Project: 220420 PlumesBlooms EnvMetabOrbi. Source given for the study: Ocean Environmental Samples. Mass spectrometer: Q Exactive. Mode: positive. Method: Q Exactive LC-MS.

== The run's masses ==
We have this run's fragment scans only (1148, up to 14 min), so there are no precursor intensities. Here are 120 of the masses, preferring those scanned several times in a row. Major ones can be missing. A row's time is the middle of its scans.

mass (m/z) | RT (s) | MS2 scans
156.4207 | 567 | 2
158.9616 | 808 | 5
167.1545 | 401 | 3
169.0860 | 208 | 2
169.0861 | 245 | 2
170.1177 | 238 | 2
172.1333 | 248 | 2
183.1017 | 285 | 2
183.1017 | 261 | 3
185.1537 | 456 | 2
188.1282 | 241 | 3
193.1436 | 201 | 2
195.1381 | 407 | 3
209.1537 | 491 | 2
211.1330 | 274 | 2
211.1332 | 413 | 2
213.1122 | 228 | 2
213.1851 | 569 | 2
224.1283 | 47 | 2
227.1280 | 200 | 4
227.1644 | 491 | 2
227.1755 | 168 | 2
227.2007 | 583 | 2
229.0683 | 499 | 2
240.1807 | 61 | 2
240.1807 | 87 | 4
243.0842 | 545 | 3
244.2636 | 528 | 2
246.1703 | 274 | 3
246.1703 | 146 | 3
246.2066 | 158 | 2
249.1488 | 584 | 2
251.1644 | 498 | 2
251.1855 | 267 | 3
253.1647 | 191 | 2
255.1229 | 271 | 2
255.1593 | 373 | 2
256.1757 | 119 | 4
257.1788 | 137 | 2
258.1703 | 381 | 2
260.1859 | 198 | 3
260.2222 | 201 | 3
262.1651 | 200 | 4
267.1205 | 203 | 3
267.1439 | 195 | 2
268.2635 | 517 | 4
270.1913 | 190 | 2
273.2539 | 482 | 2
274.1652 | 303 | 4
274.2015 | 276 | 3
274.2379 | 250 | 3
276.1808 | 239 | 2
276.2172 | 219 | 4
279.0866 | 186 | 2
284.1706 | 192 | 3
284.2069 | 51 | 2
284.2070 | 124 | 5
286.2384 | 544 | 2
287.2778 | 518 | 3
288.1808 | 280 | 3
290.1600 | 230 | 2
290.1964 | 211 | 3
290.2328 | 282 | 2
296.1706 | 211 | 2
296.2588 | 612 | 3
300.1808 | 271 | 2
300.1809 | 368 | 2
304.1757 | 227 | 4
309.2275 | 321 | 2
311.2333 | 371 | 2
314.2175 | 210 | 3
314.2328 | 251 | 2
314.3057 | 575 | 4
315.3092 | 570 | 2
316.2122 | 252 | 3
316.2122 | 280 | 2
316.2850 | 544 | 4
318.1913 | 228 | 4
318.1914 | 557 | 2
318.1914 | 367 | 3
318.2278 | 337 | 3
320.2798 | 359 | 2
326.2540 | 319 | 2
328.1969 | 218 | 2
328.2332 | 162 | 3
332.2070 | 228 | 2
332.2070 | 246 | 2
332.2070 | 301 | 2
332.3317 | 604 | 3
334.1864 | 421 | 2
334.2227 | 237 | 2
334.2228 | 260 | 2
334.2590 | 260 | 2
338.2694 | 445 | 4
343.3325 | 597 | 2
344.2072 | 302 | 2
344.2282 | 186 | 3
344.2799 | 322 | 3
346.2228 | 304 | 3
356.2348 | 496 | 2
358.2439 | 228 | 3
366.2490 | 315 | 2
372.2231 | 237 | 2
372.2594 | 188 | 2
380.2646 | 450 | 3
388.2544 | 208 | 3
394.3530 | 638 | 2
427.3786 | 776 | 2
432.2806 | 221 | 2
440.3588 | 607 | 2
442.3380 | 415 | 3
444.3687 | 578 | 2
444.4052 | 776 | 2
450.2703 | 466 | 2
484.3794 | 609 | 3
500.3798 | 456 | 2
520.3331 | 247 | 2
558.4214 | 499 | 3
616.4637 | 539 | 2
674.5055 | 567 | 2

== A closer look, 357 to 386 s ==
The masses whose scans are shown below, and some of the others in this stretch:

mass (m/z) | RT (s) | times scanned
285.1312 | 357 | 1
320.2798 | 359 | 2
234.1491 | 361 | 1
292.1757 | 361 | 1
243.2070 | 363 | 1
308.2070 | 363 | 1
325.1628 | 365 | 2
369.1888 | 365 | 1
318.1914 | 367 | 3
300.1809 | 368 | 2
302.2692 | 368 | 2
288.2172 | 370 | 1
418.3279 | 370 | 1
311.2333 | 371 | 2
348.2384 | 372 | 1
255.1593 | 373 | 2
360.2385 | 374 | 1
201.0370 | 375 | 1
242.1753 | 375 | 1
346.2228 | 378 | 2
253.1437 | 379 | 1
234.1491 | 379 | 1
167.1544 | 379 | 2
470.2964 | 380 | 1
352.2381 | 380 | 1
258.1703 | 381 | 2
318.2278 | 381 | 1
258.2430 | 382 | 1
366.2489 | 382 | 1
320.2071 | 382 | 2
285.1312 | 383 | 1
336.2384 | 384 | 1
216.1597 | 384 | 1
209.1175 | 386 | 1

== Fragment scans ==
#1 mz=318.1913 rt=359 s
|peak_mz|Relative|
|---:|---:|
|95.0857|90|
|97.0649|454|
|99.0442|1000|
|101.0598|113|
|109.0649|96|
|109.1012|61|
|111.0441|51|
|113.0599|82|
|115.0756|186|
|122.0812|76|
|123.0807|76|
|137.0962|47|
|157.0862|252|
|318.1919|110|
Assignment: Ion formula C15H28NO6+; adduct and structure open.
Fragment ions:
318.1919: C15H28NO6+ (precursor)
157.0862: C8H13O3+ loss of C7H15NO3
137.0962: C9H13O+ loss of C6H15NO5
115.0756: C6H11O2+
113.0599: C6H9O2+
111.0441: C6H7O2+
109.1012: C8H13+
109.0649: C7H9O+
101.0598: C5H9O2+
99.0442: C5H7O2+
97.0649: C6H9O+
95.0857: C7H11+

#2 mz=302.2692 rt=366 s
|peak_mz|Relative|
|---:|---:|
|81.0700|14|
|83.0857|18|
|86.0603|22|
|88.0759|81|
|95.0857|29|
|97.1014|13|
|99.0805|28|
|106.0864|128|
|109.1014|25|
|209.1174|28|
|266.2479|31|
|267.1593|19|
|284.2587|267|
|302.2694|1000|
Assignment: Ion formula C17H36NO3+; adduct and structure open.
Fragment ions:
302.2694: C17H36NO3+ (precursor)
284.2587: C17H34NO2+ loss of H2O
266.2479: C17H32NO+ loss of 2 H2O
109.1014: C8H13+
106.0864: C4H12NO2+ loss of C13H24O
99.0805: C6H11O+
97.1014: C7H13+
95.0857: C7H11+
88.0759: C4H10NO+
86.0603: C4H8NO+
83.0857: C6H11+
81.0700: C6H9+

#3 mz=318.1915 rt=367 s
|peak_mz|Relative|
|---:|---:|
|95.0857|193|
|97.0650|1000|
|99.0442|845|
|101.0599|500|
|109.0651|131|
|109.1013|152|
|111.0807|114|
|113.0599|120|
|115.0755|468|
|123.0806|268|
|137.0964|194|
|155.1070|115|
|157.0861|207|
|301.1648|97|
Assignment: Ion formula C15H28NO6+; adduct and structure open.
Fragment ions:
301.1648: C15H25O6+ loss of NH3
157.0861: C8H13O3+ loss of C7H15NO3
155.1070: C9H15O2+ loss of C6H13NO4
137.0964: C9H13O+ loss of C6H15NO5
115.0755: C6H11O2+
113.0599: C6H9O2+
111.0807: C7H11O+
109.1013: C8H13+
109.0651: C7H9O+
101.0599: C5H9O2+
99.0442: C5H7O2+
97.0650: C6H9O+
95.0857: C7H11+

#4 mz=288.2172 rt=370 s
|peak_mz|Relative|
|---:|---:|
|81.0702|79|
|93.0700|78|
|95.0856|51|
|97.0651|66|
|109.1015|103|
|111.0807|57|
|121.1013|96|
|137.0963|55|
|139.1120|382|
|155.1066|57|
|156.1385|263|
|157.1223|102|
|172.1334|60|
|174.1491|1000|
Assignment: Ion formula C15H30NO4+; adduct and structure open.
Fragment ions:
174.1491: C9H20NO2+ loss of C6H10O2
172.1334: C9H18NO2+ loss of C6H12O2
157.1223: C9H17O2+ loss of C6H13NO2
156.1385: C9H18NO+ loss of C6H12O3
155.1066: C9H15O2+ loss of C6H15NO2
139.1120: C9H15O+ loss of C6H15NO3
137.0963: C9H13O+
121.1013: C9H13+
111.0807: C7H11O+ loss of C8H19NO3
109.1015: C8H13+ loss of C7H17NO4
97.0651: C6H9O+ loss of C9H21NO3
95.0856: C7H11+ loss of C8H19NO4
93.0700: C7H9+
81.0702: C6H9+

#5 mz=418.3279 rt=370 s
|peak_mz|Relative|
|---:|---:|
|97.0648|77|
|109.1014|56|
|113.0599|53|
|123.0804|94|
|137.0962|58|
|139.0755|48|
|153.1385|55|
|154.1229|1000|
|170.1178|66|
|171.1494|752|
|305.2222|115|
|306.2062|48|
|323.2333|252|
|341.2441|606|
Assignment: Low-mass fragments fit 171.1494 C9H19N2O+, 170.1178 C9H16NO2+, 154.1229 C9H16NO+, 153.1385 C9H17N2+, 137.0962 C9H13O+, 113.0599 C6H9O2+, 109.1014 C8H13+, 97.0648 C6H9O+. Tentative formulas, best first: C21H44N3O5+ 0.12.

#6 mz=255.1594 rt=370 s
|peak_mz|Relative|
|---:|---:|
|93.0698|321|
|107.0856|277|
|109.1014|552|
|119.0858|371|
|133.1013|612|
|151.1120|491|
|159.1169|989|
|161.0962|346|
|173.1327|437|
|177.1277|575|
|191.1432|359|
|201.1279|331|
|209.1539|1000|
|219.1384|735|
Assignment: C14H23O4+; most likely C14H22O4 as [M+H]+. No structure assigned.
Fragment ions:
219.1384: C14H19O2+ loss of 2 H2O
209.1539: C13H21O2+ loss of CH2O2
201.1279: C14H17O+ loss of 3 H2O
191.1432: C13H19O+ loss of CH2O2 + H2O
177.1277: C12H17O+ loss of C2H6O3
173.1327: C13H17+
161.0962: C11H13O+
159.1169: C12H15+
151.1120: C10H15O+ loss of C4H8O3
133.1013: C10H13+ loss of C4H10O4
119.0858: C9H11+ loss of C5H12O4
109.1014: C8H13+ loss of C6H10O4
107.0856: C8H11+ loss of C6H12O4
93.0698: C7H9+ loss of C7H14O4

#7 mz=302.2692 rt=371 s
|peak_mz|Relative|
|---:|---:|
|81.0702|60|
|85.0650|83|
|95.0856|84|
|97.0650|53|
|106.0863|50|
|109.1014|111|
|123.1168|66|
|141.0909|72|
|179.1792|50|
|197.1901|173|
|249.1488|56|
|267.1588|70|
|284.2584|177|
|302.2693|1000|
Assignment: Ion formula probably C17H36NO3+.
Fragment ions:
302.2693: C17H36NO3+ (precursor)
284.2584: C17H34NO2+ loss of H2O
197.1901: C13H25O+ loss of C4H11NO2
141.0909: C8H13O2+
123.1168: C9H15+
109.1014: C8H13+
106.0863: C4H12NO2+ loss of C13H24O
97.0650: C6H9O+
95.0856: C7H11+
85.0650: C5H9O+
81.0702: C6H9+

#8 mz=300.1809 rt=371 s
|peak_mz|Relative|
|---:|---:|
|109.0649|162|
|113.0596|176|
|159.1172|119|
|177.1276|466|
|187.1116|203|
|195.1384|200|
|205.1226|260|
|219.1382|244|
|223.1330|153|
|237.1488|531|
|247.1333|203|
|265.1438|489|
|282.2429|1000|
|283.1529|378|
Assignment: C15H26NO5+; most likely C15H22O5 as [M+NH4]+. No structure assigned.
Fragment ions:
265.1438: C15H21O4+ loss of H2O + NH3
247.1333: C15H19O3+ loss of 2 H2O + NH3
237.1488: C14H21O3+ loss of CH5NO2
223.1330: C13H19O3+ loss of C2H7NO2
219.1382: C14H19O2+
205.1226: C13H17O2+
195.1384: C12H19O2+ loss of C3H7NO3
187.1116: C13H15O+
177.1276: C12H17O+ loss of C3H9NO4
159.1172: C12H15+
113.0596: C6H9O2+ loss of C9H17NO3
109.0649: C7H9O+ loss of C8H17NO4

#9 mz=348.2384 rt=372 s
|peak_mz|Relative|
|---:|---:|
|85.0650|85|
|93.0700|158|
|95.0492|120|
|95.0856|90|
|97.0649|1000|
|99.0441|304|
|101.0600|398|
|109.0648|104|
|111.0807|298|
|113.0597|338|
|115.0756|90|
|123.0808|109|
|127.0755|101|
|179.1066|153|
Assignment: Ion formula probably C17H34NO6+. Another ion of the same compound would help confirm this.
Fragment ions:
179.1066: C11H15O2+
127.0755: C7H11O2+
115.0756: C6H11O2+
113.0597: C6H9O2+
111.0807: C7H11O+
109.0648: C7H9O+
101.0600: C5H9O2+
99.0441: C5H7O2+
97.0649: C6H9O+
95.0856: C7H11+
95.0492: C6H7O+
93.0700: C7H9+
85.0650: C5H9O+

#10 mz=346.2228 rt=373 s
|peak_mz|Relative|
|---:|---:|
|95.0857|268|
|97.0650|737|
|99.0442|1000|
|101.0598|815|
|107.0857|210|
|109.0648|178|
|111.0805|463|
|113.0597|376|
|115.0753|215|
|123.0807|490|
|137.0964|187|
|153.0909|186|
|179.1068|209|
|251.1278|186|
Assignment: Ion formula C17H32NO6+; adduct and structure open.
Fragment ions:
251.1278: C14H19O4+
179.1068: C11H15O2+
153.0909: C9H13O2+ loss of C8H19NO4
137.0964: C9H13O+
115.0753: C6H11O2+
113.0597: C6H9O2+
111.0805: C7H11O+
109.0648: C7H9O+
107.0857: C8H11+
101.0598: C5H9O2+
99.0442: C5H7O2+
97.0650: C6H9O+
95.0857: C7H11+

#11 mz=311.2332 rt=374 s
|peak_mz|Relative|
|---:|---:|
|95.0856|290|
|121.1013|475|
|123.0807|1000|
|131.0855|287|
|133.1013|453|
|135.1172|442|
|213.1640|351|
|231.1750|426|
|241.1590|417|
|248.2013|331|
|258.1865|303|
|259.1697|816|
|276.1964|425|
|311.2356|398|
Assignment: Losses from the precursor: H2O + NH3 to 276.1964. Low-mass fragments fit 135.1172 C10H15+, 133.1013 C10H13+, 131.0855 C10H11+, 121.1013 C9H13+, 95.0856 C7H11+. Tentative formulas, best first: C17H31N2O3+ 0.26.

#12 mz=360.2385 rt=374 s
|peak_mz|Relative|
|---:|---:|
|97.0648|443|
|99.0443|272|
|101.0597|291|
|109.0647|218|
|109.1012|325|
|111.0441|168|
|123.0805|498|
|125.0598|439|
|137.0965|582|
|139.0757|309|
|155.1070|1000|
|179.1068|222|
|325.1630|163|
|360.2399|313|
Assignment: C18H34NO6+; most likely C18H30O6 as [M+NH4]+. No structure assigned.
Fragment ions:
360.2399: C18H34NO6+ (precursor)
179.1068: C11H15O2+
155.1070: C9H15O2+
139.0757: C8H11O2+
137.0965: C9H13O+
125.0598: C7H9O2+
111.0441: C6H7O2+
109.1012: C8H13+
109.0647: C7H9O+
101.0597: C5H9O2+
99.0443: C5H7O2+
97.0648: C6H9O+

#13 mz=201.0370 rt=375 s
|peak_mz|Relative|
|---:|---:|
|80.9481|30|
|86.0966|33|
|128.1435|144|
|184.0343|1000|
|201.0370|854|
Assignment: Ion formula C12H9OS+; adduct and structure open.
Fragment ions:
201.0370: C12H9OS+ (precursor)
184.0343: C12H8S+•
Structure candidates for C12H8OS [M+H]+, most likely first:
Dibenzothiophene 5-Oxide, [O-][s+]1c2ccccc2c2ccccc21, p=0.47
other, p=0.53

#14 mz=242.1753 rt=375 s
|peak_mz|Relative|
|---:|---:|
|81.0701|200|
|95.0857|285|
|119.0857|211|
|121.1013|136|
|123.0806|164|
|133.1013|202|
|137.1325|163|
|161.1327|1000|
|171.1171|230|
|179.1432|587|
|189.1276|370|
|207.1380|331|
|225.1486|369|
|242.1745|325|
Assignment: Ion formula C13H24NO3+; adduct and structure open.
Fragment ions:
242.1745: C13H24NO3+ (precursor)
225.1486: C13H21O3+ loss of NH3
207.1380: C13H19O2+ loss of H2O + NH3
189.1276: C13H17O+ loss of 2 H2O + NH3
179.1432: C12H19O+ loss of CH5NO2
171.1171: C13H15+
161.1327: C12H17+
137.1325: C10H17+ loss of C3H7NO3
133.1013: C10H13+
121.1013: C9H13+ loss of C4H11NO3
119.0857: C9H11+
95.0857: C7H11+ loss of C6H13NO3
81.0701: C6H9+ loss of C7H15NO3

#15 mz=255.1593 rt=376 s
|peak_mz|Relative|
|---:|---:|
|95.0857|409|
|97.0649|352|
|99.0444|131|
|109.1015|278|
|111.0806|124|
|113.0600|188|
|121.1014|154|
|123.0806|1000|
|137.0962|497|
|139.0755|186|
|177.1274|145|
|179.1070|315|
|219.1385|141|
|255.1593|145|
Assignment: Ion formula C14H23O4+; adduct and structure open.
Fragment ions:
255.1593: C14H23O4+ (precursor)
219.1385: C14H19O2+ loss of 2 H2O
179.1070: C11H15O2+ loss of C3H8O2
177.1274: C12H17O+ loss of C2H6O3
139.0755: C8H11O2+ loss of C6H12O2
137.0962: C9H13O+ loss of C5H10O3
121.1014: C9H13+ loss of C5H10O4
113.0600: C6H9O2+ loss of C8H14O2
111.0806: C7H11O+ loss of C7H12O3
109.1015: C8H13+ loss of C6H10O4
99.0444: C5H7O2+ loss of C9H16O2
97.0649: C6H9O+ loss of C8H14O3
95.0857: C7H11+ loss of C7H12O4

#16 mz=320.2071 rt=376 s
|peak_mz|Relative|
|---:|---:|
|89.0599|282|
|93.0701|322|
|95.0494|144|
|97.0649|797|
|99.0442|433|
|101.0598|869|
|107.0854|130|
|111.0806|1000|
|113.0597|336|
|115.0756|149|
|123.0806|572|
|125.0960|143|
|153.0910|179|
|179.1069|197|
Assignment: Ion formula probably C15H30NO6+.
Fragment ions:
153.0910: C9H13O2+
125.0960: C8H13O+ loss of C7H17NO5
115.0756: C6H11O2+
113.0597: C6H9O2+
111.0806: C7H11O+
107.0854: C8H11+
101.0598: C5H9O2+
99.0442: C5H7O2+
97.0649: C6H9O+
95.0494: C6H7O+
93.0701: C7H9+
89.0599: C4H9O2+

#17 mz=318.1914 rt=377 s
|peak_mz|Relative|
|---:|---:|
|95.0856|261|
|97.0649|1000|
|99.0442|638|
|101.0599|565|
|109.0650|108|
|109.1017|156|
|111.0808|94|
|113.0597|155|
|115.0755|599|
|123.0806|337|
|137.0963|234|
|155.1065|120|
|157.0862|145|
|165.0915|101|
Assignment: Ion formula C15H28NO6+; adduct and structure open.
Fragment ions:
165.0915: C10H13O2+
157.0862: C8H13O3+ loss of C7H15NO3
155.1065: C9H15O2+ loss of C6H13NO4
137.0963: C9H13O+ loss of C6H15NO5
115.0755: C6H11O2+
113.0597: C6H9O2+
111.0808: C7H11O+
109.1017: C8H13+
109.0650: C7H9O+
101.0599: C5H9O2+
99.0442: C5H7O2+
97.0649: C6H9O+
95.0856: C7H11+

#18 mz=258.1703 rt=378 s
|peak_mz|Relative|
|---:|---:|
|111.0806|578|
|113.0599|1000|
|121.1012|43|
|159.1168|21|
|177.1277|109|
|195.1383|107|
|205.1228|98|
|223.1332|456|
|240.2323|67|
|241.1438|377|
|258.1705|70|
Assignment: Ion formula C13H24NO4+; adduct and structure open. Likely class: Lactones.
Fragment ions:
258.1705: C13H24NO4+ (precursor)
241.1438: C13H21O4+ loss of NH3
223.1332: C13H19O3+ loss of H2O + NH3
205.1228: C13H17O2+ loss of 2 H2O + NH3
195.1383: C12H19O2+ loss of CH5NO2
177.1277: C12H17O+
121.1012: C9H13+ loss of C4H11NO4
113.0599: C6H9O2+ loss of C7H15NO2
111.0806: C7H11O+ loss of C6H13NO3

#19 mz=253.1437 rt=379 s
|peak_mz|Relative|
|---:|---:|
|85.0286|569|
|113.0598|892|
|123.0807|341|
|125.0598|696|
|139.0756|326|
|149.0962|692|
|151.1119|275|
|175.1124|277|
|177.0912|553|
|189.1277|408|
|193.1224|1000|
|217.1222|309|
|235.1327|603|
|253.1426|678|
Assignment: Ion formula C14H21O4+; adduct and structure open.
Fragment ions:
253.1426: C14H21O4+ (precursor)
235.1327: C14H19O3+ loss of H2O
217.1222: C14H17O2+ loss of 2 H2O
193.1224: C12H17O2+ loss of C2H4O2
189.1277: C13H17O+ loss of CH2O2 + H2O
177.0912: C11H13O2+ loss of C3H8O2
175.1124: C12H15O+ loss of C2H6O3
151.1119: C10H15O+ loss of C4H6O3
149.0962: C10H13O+ loss of C4H8O3
139.0756: C8H11O2+ loss of C6H10O2
125.0598: C7H9O2+ loss of C7H12O2
113.0598: C6H9O2+ loss of C8H12O2
85.0286: C4H5O2+ loss of C10H16O2

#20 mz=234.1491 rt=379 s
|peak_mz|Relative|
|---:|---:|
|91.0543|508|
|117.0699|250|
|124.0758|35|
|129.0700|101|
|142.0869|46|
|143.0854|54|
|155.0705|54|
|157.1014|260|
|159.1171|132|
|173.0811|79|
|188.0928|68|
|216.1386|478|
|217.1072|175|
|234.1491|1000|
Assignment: Ion formula C14H20NO2+; adduct and structure open.
Fragment ions:
234.1491: C14H20NO2+ (precursor)
216.1386: C14H18NO+ loss of H2O
159.1171: C12H15+ loss of C2H5NO2
157.1014: C12H13+ loss of C2H7NO2
143.0854: C11H11+ loss of C3H9NO2
142.0869: C7H12NO2+ loss of C7H8
129.0700: C10H9+ loss of C4H11NO2
124.0758: C7H10NO+ loss of C7H10O
117.0699: C9H9+ loss of C5H11NO2
91.0543: C7H7+ loss of C7H13NO2

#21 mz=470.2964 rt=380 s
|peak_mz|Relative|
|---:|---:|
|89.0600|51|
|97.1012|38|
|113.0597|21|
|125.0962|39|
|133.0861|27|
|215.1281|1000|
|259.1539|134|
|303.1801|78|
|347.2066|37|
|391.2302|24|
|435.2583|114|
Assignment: C21H44NO10+; most likely C21H40O10 as [M+NH4]+. No structure assigned.
Fragment ions:
435.2583: C21H39O9+ loss of H2O + NH3
215.1281: C11H19O4+
89.0600: C4H9O2+
Structure candidates for C21H40O10 [M+NH4]+, most likely first:
O=C(O)CCCCCCCC(=O)OCCOCCOCCOCCOCCOCCO (in silico), p=0.21
other, p=0.79

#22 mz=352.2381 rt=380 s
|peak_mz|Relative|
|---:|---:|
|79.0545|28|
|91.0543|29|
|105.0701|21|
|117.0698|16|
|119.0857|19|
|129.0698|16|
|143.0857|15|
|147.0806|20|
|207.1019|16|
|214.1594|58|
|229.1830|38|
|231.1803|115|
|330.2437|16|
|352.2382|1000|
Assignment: Low-mass fragments fit 143.0857 C11H11+, 129.0698 C10H9+, 119.0857 C9H11+, 117.0698 C9H9+, 105.0701 C8H9+, 91.0543 C7H7+, 79.0545 C6H7+. Commonly read as 91.0543 (benzyl or tropylium), though other structures fit.

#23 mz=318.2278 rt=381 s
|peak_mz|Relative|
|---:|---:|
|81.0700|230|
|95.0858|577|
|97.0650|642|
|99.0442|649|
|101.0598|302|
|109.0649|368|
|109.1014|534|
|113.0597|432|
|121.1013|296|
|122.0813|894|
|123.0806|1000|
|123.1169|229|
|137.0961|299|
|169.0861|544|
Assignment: Ion formula probably C16H32NO5+.
Fragment ions:
169.0861: C9H13O3+
137.0961: C9H13O+
123.1169: C9H15+ loss of C7H17NO5
122.0813: C4H12NO3+ loss of C12H20O2
121.1013: C9H13+
113.0597: C6H9O2+
109.1014: C8H13+
109.0649: C7H9O+
101.0598: C5H9O2+
99.0442: C5H7O2+
97.0650: C6H9O+
95.0858: C7H11+
81.0700: C6H9+

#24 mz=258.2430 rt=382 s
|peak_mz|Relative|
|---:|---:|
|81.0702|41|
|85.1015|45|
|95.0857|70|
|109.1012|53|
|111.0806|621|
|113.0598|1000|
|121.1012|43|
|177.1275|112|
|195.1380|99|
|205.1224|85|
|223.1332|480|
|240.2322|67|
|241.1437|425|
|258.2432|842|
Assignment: Ion formula probably C15H32NO2+.
Fragment ions:
258.2432: C15H32NO2+ (precursor)
240.2322: C15H30NO+ loss of H2O
121.1012: C9H13+
113.0598: C6H9O2+
111.0806: C7H11O+
109.1012: C8H13+
95.0857: C7H11+
85.1015: C6H13+ loss of C9H19NO2
81.0702: C6H9+

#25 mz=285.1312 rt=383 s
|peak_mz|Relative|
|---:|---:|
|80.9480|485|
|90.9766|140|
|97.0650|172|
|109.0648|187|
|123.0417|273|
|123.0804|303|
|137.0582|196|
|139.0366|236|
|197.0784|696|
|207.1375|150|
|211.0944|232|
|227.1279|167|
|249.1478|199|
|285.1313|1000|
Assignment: Ion formula probably C12H22NaO6+.
Fragment ions:
285.1313: C12H22NaO6+ (precursor)
227.1279: C12H19O4+
211.0944: C9H16NaO4+ loss of C3H6O2
197.0784: C8H14NaO4+ loss of C4H8O2
139.0366: C5H8NaO3+ loss of C7H14O3
137.0582: C6H10NaO2+ loss of C6H12O4
123.0417: C5H8NaO2+ loss of C7H14O4
109.0648: C7H9O+
97.0650: C6H9O+ loss of C6H13NaO5

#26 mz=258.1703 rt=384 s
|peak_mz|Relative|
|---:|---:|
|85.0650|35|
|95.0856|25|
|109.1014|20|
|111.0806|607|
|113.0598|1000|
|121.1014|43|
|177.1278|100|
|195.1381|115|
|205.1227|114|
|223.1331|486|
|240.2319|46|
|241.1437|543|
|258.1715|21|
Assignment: Ion formula C13H24NO4+; adduct and structure open. Likely class: Lactones.
Fragment ions:
258.1715: C13H24NO4+ (precursor)
241.1437: C13H21O4+ loss of NH3
223.1331: C13H19O3+ loss of H2O + NH3
205.1227: C13H17O2+ loss of 2 H2O + NH3
195.1381: C12H19O2+ loss of CH5NO2
177.1278: C12H17O+
121.1014: C9H13+ loss of C4H11NO4
113.0598: C6H9O2+ loss of C7H15NO2
111.0806: C7H11O+ loss of C6H13NO3

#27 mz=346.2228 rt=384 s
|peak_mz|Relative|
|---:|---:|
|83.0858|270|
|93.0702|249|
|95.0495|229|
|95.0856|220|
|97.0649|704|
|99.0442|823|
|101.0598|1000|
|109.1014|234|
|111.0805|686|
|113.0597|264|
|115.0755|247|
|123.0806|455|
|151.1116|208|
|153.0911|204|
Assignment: Ion formula C17H32NO6+; adduct and structure open.
Fragment ions:
153.0911: C9H13O2+ loss of C8H19NO4
151.1116: C10H15O+ loss of C7H17NO5
115.0755: C6H11O2+
113.0597: C6H9O2+
111.0805: C7H11O+
109.1014: C8H13+
101.0598: C5H9O2+
99.0442: C5H7O2+
97.0649: C6H9O+
95.0856: C7H11+
95.0495: C6H7O+
93.0702: C7H9+
83.0858: C6H11+

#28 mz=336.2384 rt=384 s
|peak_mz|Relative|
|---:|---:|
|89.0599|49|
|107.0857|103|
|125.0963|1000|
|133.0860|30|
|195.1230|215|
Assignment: Ion formula C16H34NO6+; adduct and structure open. Likely class: Organooxygen compounds.
Fragment ions:
195.1230: C8H19O5+ loss of C8H15NO
125.0963: C8H13O+
107.0857: C8H11+
89.0599: C4H9O2+

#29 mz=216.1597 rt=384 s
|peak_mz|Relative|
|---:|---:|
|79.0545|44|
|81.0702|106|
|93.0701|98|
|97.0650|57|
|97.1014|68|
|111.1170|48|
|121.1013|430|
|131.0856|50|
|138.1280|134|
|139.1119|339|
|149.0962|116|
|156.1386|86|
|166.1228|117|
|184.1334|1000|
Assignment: C11H22NO3+; most likely C11H21NO3 as [M+H]+. No structure assigned.
Fragment ions:
184.1334: C10H18NO2+ loss of CH4O
166.1228: C10H16NO+
156.1386: C9H18NO+ loss of C2H4O2
149.0962: C10H13O+
139.1119: C9H15O+ loss of C2H7NO2
138.1280: C9H16N+ loss of C2H6O3
131.0856: C10H11+
121.1013: C9H13+
111.1170: C8H15+ loss of C3H7NO3
97.1014: C7H13+ loss of C4H9NO3
97.0650: C6H9O+ loss of C5H13NO2
93.0701: C7H9+
81.0702: C6H9+ loss of C5H13NO3
79.0545: C6H7+

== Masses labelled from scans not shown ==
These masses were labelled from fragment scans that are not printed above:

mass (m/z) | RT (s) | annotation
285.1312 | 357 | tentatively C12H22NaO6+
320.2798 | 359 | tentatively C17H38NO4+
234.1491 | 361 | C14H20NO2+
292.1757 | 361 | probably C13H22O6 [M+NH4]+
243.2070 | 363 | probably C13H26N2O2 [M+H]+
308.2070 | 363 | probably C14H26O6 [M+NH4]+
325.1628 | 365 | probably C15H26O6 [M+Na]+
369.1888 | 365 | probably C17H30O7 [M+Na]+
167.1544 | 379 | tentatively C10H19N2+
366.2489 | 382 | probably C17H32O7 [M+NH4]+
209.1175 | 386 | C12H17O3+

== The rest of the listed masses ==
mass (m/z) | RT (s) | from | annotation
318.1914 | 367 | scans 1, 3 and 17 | C15H28NO6+
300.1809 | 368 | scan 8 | probably C15H22O5 [M+NH4]+
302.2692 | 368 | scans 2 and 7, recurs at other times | C17H36NO3+ (perhaps background, or a peak's tail)
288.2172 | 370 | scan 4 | C15H30NO4+
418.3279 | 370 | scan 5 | not assigned
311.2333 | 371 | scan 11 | not assigned
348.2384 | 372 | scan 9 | tentatively C17H34NO6+
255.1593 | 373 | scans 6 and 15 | probably C14H22O4 [M+H]+
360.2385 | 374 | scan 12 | probably C18H30O6 [M+NH4]+
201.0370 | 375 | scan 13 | C12H9OS+
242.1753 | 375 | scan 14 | C13H24NO3+
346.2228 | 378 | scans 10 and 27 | C17H32NO6+
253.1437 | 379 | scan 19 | C14H21O4+
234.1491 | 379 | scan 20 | C14H20NO2+
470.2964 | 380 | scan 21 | probably C21H40O10 [M+NH4]+
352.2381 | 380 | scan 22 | not assigned
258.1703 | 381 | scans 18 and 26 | C13H24NO4+
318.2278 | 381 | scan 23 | tentatively C16H32NO5+
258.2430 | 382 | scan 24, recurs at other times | tentatively C15H32NO2+ (perhaps background, or a peak's tail)
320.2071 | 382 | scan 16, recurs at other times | tentatively C15H30NO6+ (perhaps background, or a peak's tail)
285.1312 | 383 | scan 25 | tentatively C12H22NaO6+
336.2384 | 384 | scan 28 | C16H34NO6+
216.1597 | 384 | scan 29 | probably C11H21NO3 [M+H]+